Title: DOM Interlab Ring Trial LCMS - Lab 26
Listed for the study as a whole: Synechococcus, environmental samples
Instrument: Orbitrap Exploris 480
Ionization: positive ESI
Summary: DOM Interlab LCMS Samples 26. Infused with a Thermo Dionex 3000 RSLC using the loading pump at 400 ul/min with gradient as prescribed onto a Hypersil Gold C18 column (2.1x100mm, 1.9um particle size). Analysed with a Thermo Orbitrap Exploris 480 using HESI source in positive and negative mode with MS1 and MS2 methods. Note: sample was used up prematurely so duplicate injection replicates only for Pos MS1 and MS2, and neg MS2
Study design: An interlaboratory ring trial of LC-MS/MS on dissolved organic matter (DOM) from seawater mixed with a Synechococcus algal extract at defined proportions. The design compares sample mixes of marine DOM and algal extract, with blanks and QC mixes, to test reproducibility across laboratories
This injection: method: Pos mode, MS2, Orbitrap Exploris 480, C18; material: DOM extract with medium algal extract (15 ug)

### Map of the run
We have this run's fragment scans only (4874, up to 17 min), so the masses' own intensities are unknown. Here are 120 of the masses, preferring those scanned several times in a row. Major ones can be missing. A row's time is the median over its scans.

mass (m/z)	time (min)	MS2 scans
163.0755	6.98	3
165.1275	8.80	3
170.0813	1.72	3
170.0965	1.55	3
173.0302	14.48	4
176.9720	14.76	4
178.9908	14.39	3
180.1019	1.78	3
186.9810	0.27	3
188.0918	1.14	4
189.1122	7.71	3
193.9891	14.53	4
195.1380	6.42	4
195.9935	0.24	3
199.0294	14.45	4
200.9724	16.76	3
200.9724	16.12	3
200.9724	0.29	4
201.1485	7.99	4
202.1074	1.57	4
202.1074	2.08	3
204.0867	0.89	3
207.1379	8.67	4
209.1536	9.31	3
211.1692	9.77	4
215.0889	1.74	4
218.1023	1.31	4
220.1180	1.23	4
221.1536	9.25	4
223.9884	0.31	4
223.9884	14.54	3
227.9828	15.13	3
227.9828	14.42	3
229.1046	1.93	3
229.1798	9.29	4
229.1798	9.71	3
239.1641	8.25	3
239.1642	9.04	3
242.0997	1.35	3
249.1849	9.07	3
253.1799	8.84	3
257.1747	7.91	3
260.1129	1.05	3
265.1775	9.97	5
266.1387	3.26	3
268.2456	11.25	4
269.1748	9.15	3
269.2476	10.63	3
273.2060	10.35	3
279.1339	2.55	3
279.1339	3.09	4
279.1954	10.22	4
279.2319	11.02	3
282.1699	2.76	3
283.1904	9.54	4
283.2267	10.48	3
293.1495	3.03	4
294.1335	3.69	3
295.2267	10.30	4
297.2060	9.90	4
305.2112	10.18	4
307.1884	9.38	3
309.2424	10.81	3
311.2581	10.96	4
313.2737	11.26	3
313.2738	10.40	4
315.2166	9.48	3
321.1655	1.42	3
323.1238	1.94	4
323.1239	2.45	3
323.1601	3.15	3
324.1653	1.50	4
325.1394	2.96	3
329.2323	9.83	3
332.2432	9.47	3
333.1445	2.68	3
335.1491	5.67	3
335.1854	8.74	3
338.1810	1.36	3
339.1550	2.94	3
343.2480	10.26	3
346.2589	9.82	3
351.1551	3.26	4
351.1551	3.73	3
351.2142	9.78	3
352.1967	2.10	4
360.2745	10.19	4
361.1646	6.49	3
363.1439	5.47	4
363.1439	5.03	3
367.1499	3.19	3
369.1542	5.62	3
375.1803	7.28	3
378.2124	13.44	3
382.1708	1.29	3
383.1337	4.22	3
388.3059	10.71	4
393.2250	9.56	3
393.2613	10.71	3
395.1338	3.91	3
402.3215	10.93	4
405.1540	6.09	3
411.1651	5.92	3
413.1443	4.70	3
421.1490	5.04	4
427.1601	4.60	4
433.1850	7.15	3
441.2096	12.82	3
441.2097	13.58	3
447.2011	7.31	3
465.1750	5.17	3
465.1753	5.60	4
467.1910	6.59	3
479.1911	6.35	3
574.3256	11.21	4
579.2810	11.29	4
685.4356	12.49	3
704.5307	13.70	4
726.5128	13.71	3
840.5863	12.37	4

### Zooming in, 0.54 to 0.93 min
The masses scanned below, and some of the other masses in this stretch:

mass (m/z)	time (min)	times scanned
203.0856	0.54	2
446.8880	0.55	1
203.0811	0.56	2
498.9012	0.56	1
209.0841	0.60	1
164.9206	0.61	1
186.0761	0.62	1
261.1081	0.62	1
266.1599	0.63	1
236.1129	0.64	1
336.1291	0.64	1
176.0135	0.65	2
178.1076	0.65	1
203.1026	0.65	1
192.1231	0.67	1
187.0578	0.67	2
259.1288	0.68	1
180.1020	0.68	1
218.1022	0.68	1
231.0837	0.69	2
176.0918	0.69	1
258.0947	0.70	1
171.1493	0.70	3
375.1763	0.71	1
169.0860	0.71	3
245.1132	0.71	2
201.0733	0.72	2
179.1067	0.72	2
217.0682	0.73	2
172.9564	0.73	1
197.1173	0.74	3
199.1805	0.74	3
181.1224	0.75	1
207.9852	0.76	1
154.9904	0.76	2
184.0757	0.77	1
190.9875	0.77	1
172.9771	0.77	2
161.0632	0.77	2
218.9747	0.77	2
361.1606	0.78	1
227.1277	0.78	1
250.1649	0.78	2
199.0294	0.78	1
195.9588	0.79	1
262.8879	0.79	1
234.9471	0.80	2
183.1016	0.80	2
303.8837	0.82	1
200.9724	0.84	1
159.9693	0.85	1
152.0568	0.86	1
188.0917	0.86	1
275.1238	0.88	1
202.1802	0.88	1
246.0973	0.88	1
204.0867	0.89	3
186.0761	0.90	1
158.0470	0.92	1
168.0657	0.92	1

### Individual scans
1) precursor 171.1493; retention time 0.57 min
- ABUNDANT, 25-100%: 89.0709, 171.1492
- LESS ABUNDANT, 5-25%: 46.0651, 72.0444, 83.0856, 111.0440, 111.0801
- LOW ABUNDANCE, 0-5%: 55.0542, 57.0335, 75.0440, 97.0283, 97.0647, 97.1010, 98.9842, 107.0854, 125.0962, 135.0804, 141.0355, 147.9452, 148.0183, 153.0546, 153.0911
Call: Likely formula C9H18N2O ([M+H]+, ion C9H19N2O+). Estimated probability 0.96.
Peaks:
  46.0651 = C2H8N+
  55.0542 = C4H7+
  57.0335 = C3H5O+
  72.0444 = C3H6NO+ (loss of C6H13N)
  83.0856 = C6H11+ (loss of C3H8N2O)
  89.0709 = C3H9N2O+ (loss of C6H10)
  97.0647 = C6H9O+ (loss of C3H10N2)
  97.1010 = C7H13+ (loss of C2H6N2O)
  107.0854 = C8H11+
  111.0801 = C7H11O+ (loss of C2H8N2)
  125.0962 = C8H13O+ (loss of CH6N2)
  171.1492 = C9H19N2O+ (precursor)
Ranked candidates for C9H18N2O [M+H]+:
  3-Cyclohexyl-1,1-dimethylurea, CN(C)C(=O)NC1CCCCC1, p=44%
  not listed, p=56%

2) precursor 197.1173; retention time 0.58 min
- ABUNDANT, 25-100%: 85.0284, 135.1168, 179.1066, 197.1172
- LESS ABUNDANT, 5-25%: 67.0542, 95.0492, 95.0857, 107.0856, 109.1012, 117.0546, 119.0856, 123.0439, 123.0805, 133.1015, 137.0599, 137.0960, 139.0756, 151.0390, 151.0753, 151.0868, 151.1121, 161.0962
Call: [M+H]+ of C11H16O3; a weak lead is Loliolide, CC1(C)CC(O)CC2(C)OC(=O)C=C12 or something close to it. Estimated probability 0.67.
Peaks:
  67.0542 = C5H7+
  85.0284 = C4H5O2+
  95.0492 = C6H7O+
  95.0857 = C7H11+
  107.0856 = C8H11+ (loss of C3H6O3)
  109.1012 = C8H13+ (loss of C3H4O3)
  117.0546 = C5H9O3+ (loss of C6H8)
  119.0856 = C9H11+ (loss of C2H6O3)
  123.0439 = C7H7O2+ (loss of C4H10O)
  123.0805 = C8H11O+ (loss of C3H6O2)
  133.1015 = C10H13+ (loss of CH2O2 + H2O)
  135.1168 = C10H15+ (loss of CH2O3)
  137.0599 = C8H9O2+ (loss of C3H8O)
  137.0960 = C9H13O+ (loss of C2H4O2)
  139.0756 = C8H11O2+ (loss of C3H6O)
  151.0753 = C9H11O2+ (loss of C2H6O)
  151.1121 = C10H15O+ (loss of CH2O2)
  161.0962 = C11H13O+ (loss of 2 H2O)
  179.1066 = C11H15O2+ (loss of H2O)
  197.1172 = C11H17O3+ (precursor)
Ranked candidates for C11H16O3 [M+H]+:
  Loliolide, CC1(C)CC(O)CC2(C)OC(=O)C=C12, p=37%
  not listed, p=63%

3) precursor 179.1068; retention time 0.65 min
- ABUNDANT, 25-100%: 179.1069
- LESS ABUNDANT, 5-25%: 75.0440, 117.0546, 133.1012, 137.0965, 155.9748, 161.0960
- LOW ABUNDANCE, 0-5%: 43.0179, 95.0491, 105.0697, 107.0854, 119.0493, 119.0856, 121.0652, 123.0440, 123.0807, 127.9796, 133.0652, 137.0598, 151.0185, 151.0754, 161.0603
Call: Likely formula C11H14O2 ([M+H]+, ion C11H15O2+). Estimated probability 0.85.
Peaks:
  43.0179 = C2H3O+
  75.0440 = C3H7O2+
  95.0491 = C6H7O+ (loss of C5H8O)
  105.0697 = C8H9+ (loss of C3H6O2)
  107.0854 = C8H11+ (loss of C3H4O2)
  119.0493 = C8H7O+ (loss of C3H8O)
  119.0856 = C9H11+ (loss of C2H4O2)
  121.0652 = C8H9O+ (loss of C3H6O)
  123.0440 = C7H7O2+ (loss of C4H8)
  123.0807 = C8H11O+ (loss of C3H4O)
  133.0652 = C9H9O+ (loss of C2H6O)
  133.1012 = C10H13+ (loss of CH2O2)
  137.0598 = C8H9O2+ (loss of C3H6)
  137.0965 = C9H13O+ (loss of C2H2O)
  151.0754 = C9H11O2+ (loss of C2H4)
  161.0960 = C11H13O+ (loss of H2O)
  179.1069 = C11H15O2+ (precursor)
Ranked candidates:
  Loliolide, CC1(C)CC(O)CC2(C)OC(=O)C=C12 as [M+H-H2O]+, p=16%
  3,6,6-trimethyl-5,7-dihydro-1-benzofuran-4-one, Cc1coc2c1C(=O)CC(C)(C)C2 as [M+H]+, p=5%
  2-ethyl-3-[(E)-3-oxobut-1-enyl]cyclopent-2-en-1-one, CCC1=C(C=CC(C)=O)CCC1=O as [M+H]+, p=3%
  not listed, p=76%

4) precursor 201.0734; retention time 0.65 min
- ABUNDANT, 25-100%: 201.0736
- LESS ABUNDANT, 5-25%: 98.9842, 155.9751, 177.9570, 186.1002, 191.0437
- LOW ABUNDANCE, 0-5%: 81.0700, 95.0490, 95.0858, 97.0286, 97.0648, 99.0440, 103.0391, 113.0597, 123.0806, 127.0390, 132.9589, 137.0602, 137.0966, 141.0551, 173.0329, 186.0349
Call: Best ion formula, uncertain: C7H14NaO5+. The call may need more than this one scan.

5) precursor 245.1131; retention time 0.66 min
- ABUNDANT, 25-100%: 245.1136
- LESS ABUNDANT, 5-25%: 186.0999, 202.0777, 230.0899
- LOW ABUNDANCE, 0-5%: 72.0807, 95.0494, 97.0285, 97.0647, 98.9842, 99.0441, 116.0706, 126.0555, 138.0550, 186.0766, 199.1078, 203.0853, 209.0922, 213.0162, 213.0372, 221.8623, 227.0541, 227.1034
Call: Ion formula C10H17N2O5+; adduct and structure open. Estimated probability 1.00.
Peaks:
  72.0807 = C4H10N+
  97.0285 = C5H5O2+
  97.0647 = C6H9O+
  99.0441 = C5H7O2+
  116.0706 = C5H10NO2+
  126.0555 = C6H8NO2+
  138.0550 = C7H8NO2+
  199.1078 = C9H15N2O3+ (loss of CH2O2)
  209.0922 = C10H13N2O3+ (loss of 2 H2O)
  227.1034 = C10H15N2O4+ (loss of H2O)
  230.0899 = C9H14N2O5+•
  245.1136 = C10H17N2O5+ (precursor)

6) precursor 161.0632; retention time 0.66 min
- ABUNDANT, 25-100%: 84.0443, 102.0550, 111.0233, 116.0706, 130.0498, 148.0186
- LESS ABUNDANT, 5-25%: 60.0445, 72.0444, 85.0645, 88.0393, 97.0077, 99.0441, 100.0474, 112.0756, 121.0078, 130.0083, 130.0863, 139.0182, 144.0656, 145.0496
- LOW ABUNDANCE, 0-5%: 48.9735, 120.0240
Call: Best ion formula, uncertain: C7H13O2S+. This scan alone may not settle the call. Much of the strong signal is not assigned to this ion.

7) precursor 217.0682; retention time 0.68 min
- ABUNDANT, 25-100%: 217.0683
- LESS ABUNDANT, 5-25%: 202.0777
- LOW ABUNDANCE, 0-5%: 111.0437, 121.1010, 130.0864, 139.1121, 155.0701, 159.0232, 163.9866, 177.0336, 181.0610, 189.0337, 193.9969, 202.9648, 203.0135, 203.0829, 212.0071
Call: Best ion formula, uncertain: C7H14NaO6+. The call may need more than this one scan.

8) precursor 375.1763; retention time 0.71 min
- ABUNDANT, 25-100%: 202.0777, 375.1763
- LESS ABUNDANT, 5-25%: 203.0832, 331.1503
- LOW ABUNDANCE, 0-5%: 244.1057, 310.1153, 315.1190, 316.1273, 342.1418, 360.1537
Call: Ranked ion formulas (unconfirmed): C16H27N2O8+, score 0.43.

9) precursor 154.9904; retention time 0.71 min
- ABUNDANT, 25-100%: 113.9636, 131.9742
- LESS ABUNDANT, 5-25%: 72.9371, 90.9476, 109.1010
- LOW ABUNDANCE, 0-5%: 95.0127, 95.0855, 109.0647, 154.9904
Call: Reads as inorganic or metal-containing ion. Estimated probability 0.80.

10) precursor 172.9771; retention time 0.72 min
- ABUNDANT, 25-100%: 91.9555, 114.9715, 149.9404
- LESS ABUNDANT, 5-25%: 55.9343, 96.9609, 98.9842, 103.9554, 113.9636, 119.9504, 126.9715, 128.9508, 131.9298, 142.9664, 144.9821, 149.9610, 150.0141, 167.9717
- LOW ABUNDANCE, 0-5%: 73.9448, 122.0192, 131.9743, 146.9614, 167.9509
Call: Reads as inorganic or metal-containing ion. Estimated probability 0.80.

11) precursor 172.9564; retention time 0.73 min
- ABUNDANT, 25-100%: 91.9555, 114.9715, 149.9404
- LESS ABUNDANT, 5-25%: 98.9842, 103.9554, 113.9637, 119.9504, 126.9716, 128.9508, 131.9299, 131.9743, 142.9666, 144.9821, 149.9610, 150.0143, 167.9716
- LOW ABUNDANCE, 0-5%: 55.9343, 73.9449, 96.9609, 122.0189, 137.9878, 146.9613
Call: Reads as inorganic or metal-containing ion. Estimated probability 0.80.

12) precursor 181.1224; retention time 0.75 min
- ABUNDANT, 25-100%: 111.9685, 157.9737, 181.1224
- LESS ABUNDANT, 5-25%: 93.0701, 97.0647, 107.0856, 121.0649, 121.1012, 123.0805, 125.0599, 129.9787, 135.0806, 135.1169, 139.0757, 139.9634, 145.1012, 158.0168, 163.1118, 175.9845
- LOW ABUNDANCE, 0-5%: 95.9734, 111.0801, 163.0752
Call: Likely formula C11H16O2 ([M+H]+, ion C11H17O2+). Estimated probability 0.73.
Peaks:
  93.0701 = C7H9+ (loss of C4H8O2)
  97.0647 = C6H9O+ (loss of C5H8O)
  107.0856 = C8H11+ (loss of C3H6O2)
  111.0801 = C7H11O+ (loss of C4H6O)
  121.0649 = C8H9O+ (loss of C3H8O)
  121.1012 = C9H13+ (loss of C2H4O2)
  123.0805 = C8H11O+ (loss of C3H6O)
  125.0599 = C7H9O2+ (loss of C4H8)
  135.0806 = C9H11O+ (loss of C2H6O)
  135.1169 = C10H15+ (loss of CH2O2)
  139.0757 = C8H11O2+ (loss of C3H6)
  145.1012 = C11H13+ (loss of 2 H2O)
  163.1118 = C11H15O+ (loss of H2O)
  181.1224 = C11H17O2+ (precursor)
Ranked candidates for C11H16O2 [M+H]+:
  Dihydroactinidiolide, CC1(C)CCCC2(C)OC(=O)C=C12, p=19%
  not listed, p=81%

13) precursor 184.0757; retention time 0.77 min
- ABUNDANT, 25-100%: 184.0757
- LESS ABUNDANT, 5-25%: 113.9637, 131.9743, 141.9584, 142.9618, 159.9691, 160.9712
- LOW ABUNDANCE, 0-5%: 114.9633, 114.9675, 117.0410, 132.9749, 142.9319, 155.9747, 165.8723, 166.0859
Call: Reads as inorganic or metal-containing ion. Estimated probability 0.80.

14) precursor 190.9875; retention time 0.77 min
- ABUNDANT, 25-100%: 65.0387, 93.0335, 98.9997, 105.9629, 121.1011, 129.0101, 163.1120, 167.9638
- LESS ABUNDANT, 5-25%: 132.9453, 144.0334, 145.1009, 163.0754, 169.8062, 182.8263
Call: Reads as inorganic or metal-containing ion. This scan alone may not settle the call. Estimated probability 0.78.

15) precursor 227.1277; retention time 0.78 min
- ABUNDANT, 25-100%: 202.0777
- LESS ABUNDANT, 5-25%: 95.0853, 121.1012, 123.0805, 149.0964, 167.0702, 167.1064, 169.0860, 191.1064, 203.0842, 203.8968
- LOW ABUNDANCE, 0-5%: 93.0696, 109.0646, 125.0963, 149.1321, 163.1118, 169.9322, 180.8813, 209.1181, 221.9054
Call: Likely formula C12H18O4 ([M+H]+, ion C12H19O4+). Much of the strong signal is not assigned to this ion.

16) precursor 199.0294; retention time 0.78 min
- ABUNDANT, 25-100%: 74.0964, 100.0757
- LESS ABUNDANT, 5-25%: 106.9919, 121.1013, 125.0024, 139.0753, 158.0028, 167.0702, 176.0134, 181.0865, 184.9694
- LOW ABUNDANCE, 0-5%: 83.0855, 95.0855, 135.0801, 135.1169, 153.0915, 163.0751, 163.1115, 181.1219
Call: No confident match or formula.

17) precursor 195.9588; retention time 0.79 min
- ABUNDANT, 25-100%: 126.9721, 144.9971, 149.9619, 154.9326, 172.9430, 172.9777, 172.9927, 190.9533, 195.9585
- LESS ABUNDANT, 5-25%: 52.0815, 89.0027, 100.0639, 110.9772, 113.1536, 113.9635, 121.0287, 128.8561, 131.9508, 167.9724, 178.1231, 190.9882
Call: Reads as inorganic or metal-containing ion. Estimated probability 0.80.

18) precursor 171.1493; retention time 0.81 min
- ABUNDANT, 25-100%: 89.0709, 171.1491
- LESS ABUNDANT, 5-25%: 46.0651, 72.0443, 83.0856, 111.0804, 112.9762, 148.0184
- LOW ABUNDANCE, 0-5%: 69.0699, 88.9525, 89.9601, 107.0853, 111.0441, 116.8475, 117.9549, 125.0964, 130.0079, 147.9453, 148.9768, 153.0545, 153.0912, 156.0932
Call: Likely formula C9H18N2O ([M+H]+, ion C9H19N2O+). Estimated probability 0.96.
Peaks:
  46.0651 = C2H8N+
  69.0699 = C5H9+
  72.0443 = C3H6NO+ (loss of C6H13N)
  83.0856 = C6H11+ (loss of C3H8N2O)
  89.0709 = C3H9N2O+ (loss of C6H10)
  107.0853 = C8H11+
  111.0804 = C7H11O+ (loss of C2H8N2)
  125.0964 = C8H13O+ (loss of CH6N2)
  171.1491 = C9H19N2O+ (precursor)
Ranked candidates for C9H18N2O [M+H]+:
  3-Cyclohexyl-1,1-dimethylurea, CN(C)C(=O)NC1CCCCC1, p=44%
  not listed, p=56%

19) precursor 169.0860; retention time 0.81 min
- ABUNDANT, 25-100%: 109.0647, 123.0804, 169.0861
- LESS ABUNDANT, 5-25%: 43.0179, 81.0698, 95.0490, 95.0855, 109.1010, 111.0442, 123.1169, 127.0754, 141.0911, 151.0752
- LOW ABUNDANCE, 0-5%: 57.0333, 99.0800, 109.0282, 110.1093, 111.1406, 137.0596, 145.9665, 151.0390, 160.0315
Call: Likely formula C9H12O3 ([M+H]+, ion C9H13O3+). Estimated probability 0.82.
Peaks:
  43.0179 = C2H3O+
  81.0698 = C6H9+ (loss of C3H4O3)
  95.0490 = C6H7O+ (loss of C3H6O2)
  95.0855 = C7H11+ (loss of C2H2O3)
  109.0647 = C7H9O+ (loss of C2H4O2)
  111.0442 = C6H7O2+ (loss of C3H6O)
  123.0804 = C8H11O+ (loss of CH2O2)
  127.0754 = C7H11O2+ (loss of C2H2O)
  141.0911 = C8H13O2+ (loss of CO)
  151.0752 = C9H11O2+ (loss of H2O)
  169.0861 = C9H13O3+ (precursor)
Ranked candidates for C9H12O3 [M+H]+:
  3-methyl-2-(3-oxobutyl)-2H-furan-5-one, CC(=O)CCC1OC(=O)C=C1C, p=14%
  3,5-dimethyl-5-(2-oxopropyl)furan-2-one, CC(=O)CC1(C)C=C(C)C(=O)O1, p=14%
  CC(=O)CCC1=C(C)COC1=O (in silico), p=5%
  not listed, p=67%

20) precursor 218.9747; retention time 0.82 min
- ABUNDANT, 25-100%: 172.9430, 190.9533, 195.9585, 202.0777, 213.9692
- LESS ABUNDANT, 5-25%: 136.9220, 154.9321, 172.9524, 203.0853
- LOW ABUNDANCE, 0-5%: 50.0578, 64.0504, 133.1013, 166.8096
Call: Reads as inorganic or metal-containing ion. Estimated probability 0.80.

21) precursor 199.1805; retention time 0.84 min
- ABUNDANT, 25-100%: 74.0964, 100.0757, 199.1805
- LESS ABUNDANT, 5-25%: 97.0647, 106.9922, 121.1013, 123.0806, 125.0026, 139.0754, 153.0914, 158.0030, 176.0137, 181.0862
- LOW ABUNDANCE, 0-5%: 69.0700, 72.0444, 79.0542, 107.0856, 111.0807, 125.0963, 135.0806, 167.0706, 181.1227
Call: Likely formula C11H22N2O ([M+H]+, ion C11H23N2O+). Estimated probability 0.95. Likely class: Organic carbonic acids and derivatives.
Peaks:
  72.0444 = C3H6NO+
  74.0964 = C4H12N+
  97.0647 = C6H9O+
  100.0757 = C5H10NO+ (loss of C6H13N)
  107.0856 = C8H11+
  111.0807 = C7H11O+ (loss of C4H12N2)
  121.1013 = C9H13+
  125.0963 = C8H13O+ (loss of C3H10N2)
  199.1805 = C11H23N2O+ (precursor)
Ranked candidates for C11H22N2O [M+H]+:
  3-cyclohexyl-1,1-diethylurea, CCN(CC)C(=O)NC1CCCCC1, p=46%
  not listed, p=54%

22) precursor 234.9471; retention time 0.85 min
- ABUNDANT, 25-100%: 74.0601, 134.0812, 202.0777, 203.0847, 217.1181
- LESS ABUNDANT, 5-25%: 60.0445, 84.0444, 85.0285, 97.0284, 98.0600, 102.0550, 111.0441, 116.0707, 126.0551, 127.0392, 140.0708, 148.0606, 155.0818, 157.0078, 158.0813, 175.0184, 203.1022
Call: Reads as inorganic or metal-containing ion. This scan alone may not settle the call. Estimated probability 0.78.

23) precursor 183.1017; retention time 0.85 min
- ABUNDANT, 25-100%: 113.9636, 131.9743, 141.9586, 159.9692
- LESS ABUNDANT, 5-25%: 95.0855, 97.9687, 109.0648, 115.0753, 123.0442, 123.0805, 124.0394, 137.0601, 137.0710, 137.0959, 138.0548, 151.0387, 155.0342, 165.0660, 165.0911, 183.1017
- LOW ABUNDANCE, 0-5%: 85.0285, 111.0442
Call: Reads as inorganic or metal-containing ion. This scan alone may not settle the call. Estimated probability 0.78.

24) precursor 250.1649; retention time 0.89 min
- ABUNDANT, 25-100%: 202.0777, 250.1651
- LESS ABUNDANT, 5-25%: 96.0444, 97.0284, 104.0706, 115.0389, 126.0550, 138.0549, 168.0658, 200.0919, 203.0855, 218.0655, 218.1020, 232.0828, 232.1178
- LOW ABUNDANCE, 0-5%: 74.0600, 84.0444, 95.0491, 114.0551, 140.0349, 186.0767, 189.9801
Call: Fragments with one fitting formula: 104.0706 C4H10NO2+.

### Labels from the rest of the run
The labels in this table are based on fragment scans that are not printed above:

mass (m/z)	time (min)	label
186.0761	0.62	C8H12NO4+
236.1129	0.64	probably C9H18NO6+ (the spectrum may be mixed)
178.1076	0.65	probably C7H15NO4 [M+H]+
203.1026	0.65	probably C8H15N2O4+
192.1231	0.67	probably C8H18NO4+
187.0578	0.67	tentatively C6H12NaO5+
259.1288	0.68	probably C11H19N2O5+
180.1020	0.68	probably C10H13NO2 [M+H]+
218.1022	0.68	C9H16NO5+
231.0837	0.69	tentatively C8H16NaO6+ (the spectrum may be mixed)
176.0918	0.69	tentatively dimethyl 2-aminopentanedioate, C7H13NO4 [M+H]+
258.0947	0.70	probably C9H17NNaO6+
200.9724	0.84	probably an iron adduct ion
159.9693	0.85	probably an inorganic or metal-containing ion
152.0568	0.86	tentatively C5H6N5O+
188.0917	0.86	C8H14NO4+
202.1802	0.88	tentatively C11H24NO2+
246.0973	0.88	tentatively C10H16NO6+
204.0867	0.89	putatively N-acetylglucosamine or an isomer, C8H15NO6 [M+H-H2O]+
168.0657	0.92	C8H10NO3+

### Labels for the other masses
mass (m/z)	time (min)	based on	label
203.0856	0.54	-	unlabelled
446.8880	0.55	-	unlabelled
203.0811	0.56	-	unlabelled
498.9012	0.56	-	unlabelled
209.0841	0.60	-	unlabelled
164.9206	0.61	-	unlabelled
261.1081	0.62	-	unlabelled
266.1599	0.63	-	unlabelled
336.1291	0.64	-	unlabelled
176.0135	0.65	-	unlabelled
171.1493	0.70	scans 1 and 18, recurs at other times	probably C9H18N2O [M+H]+ (perhaps background, or a peak's tail)
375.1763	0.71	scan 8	unlabelled
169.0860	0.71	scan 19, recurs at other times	probably C9H12O3 [M+H]+ (perhaps background, or a peak's tail)
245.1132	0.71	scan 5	C10H17N2O5+
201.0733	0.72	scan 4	tentatively C7H14NaO5+
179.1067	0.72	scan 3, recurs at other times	probably C11H14O2 [M+H]+ (perhaps background, or a peak's tail)
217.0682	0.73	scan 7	tentatively C7H14NaO6+
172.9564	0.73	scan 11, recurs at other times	probably an inorganic or metal-containing ion (perhaps background, or a peak's tail)
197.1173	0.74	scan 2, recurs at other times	tentatively Loliolide or an isomer, C11H16O3 [M+H]+ (perhaps background, or a peak's tail)
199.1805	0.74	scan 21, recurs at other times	probably C11H22N2O [M+H]+ (perhaps background, or a peak's tail)
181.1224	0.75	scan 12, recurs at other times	probably C11H16O2 [M+H]+ (perhaps background, or a peak's tail)
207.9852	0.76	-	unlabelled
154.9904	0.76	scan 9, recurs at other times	probably an inorganic or metal-containing ion (perhaps background, or a peak's tail)
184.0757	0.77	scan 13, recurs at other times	probably an inorganic or metal-containing ion (perhaps background, or a peak's tail)
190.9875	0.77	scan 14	probably an inorganic or metal-containing ion
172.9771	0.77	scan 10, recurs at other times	probably an inorganic or metal-containing ion (perhaps background, or a peak's tail)
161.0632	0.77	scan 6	tentatively C7H13O2S+ (the spectrum may be mixed)
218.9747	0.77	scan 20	probably an inorganic or metal-containing ion
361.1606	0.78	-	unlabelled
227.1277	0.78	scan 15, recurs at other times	probably C12H18O4 [M+H]+ (the spectrum may be mixed) (perhaps background, or a peak's tail)
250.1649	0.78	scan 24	unlabelled
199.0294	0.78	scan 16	unlabelled
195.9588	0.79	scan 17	probably an inorganic or metal-containing ion
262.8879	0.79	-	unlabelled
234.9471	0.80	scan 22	probably an inorganic or metal-containing ion
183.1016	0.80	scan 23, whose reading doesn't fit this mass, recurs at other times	unlabelled (perhaps background, or a peak's tail)
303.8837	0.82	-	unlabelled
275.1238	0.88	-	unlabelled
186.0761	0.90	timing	probably [M+H-2H2O]+ of the molecule that gives 204.0867 (putatively N-acetylglucosamine or an isomer)
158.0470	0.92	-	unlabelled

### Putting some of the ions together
- At 0.89 min, 2 masses probably come from one molecule, putatively N-acetylglucosamine or an isomer (C8H15NO6): 204.0867 [M+H-H2O]+ and 186.0761 [M+H-2H2O]+.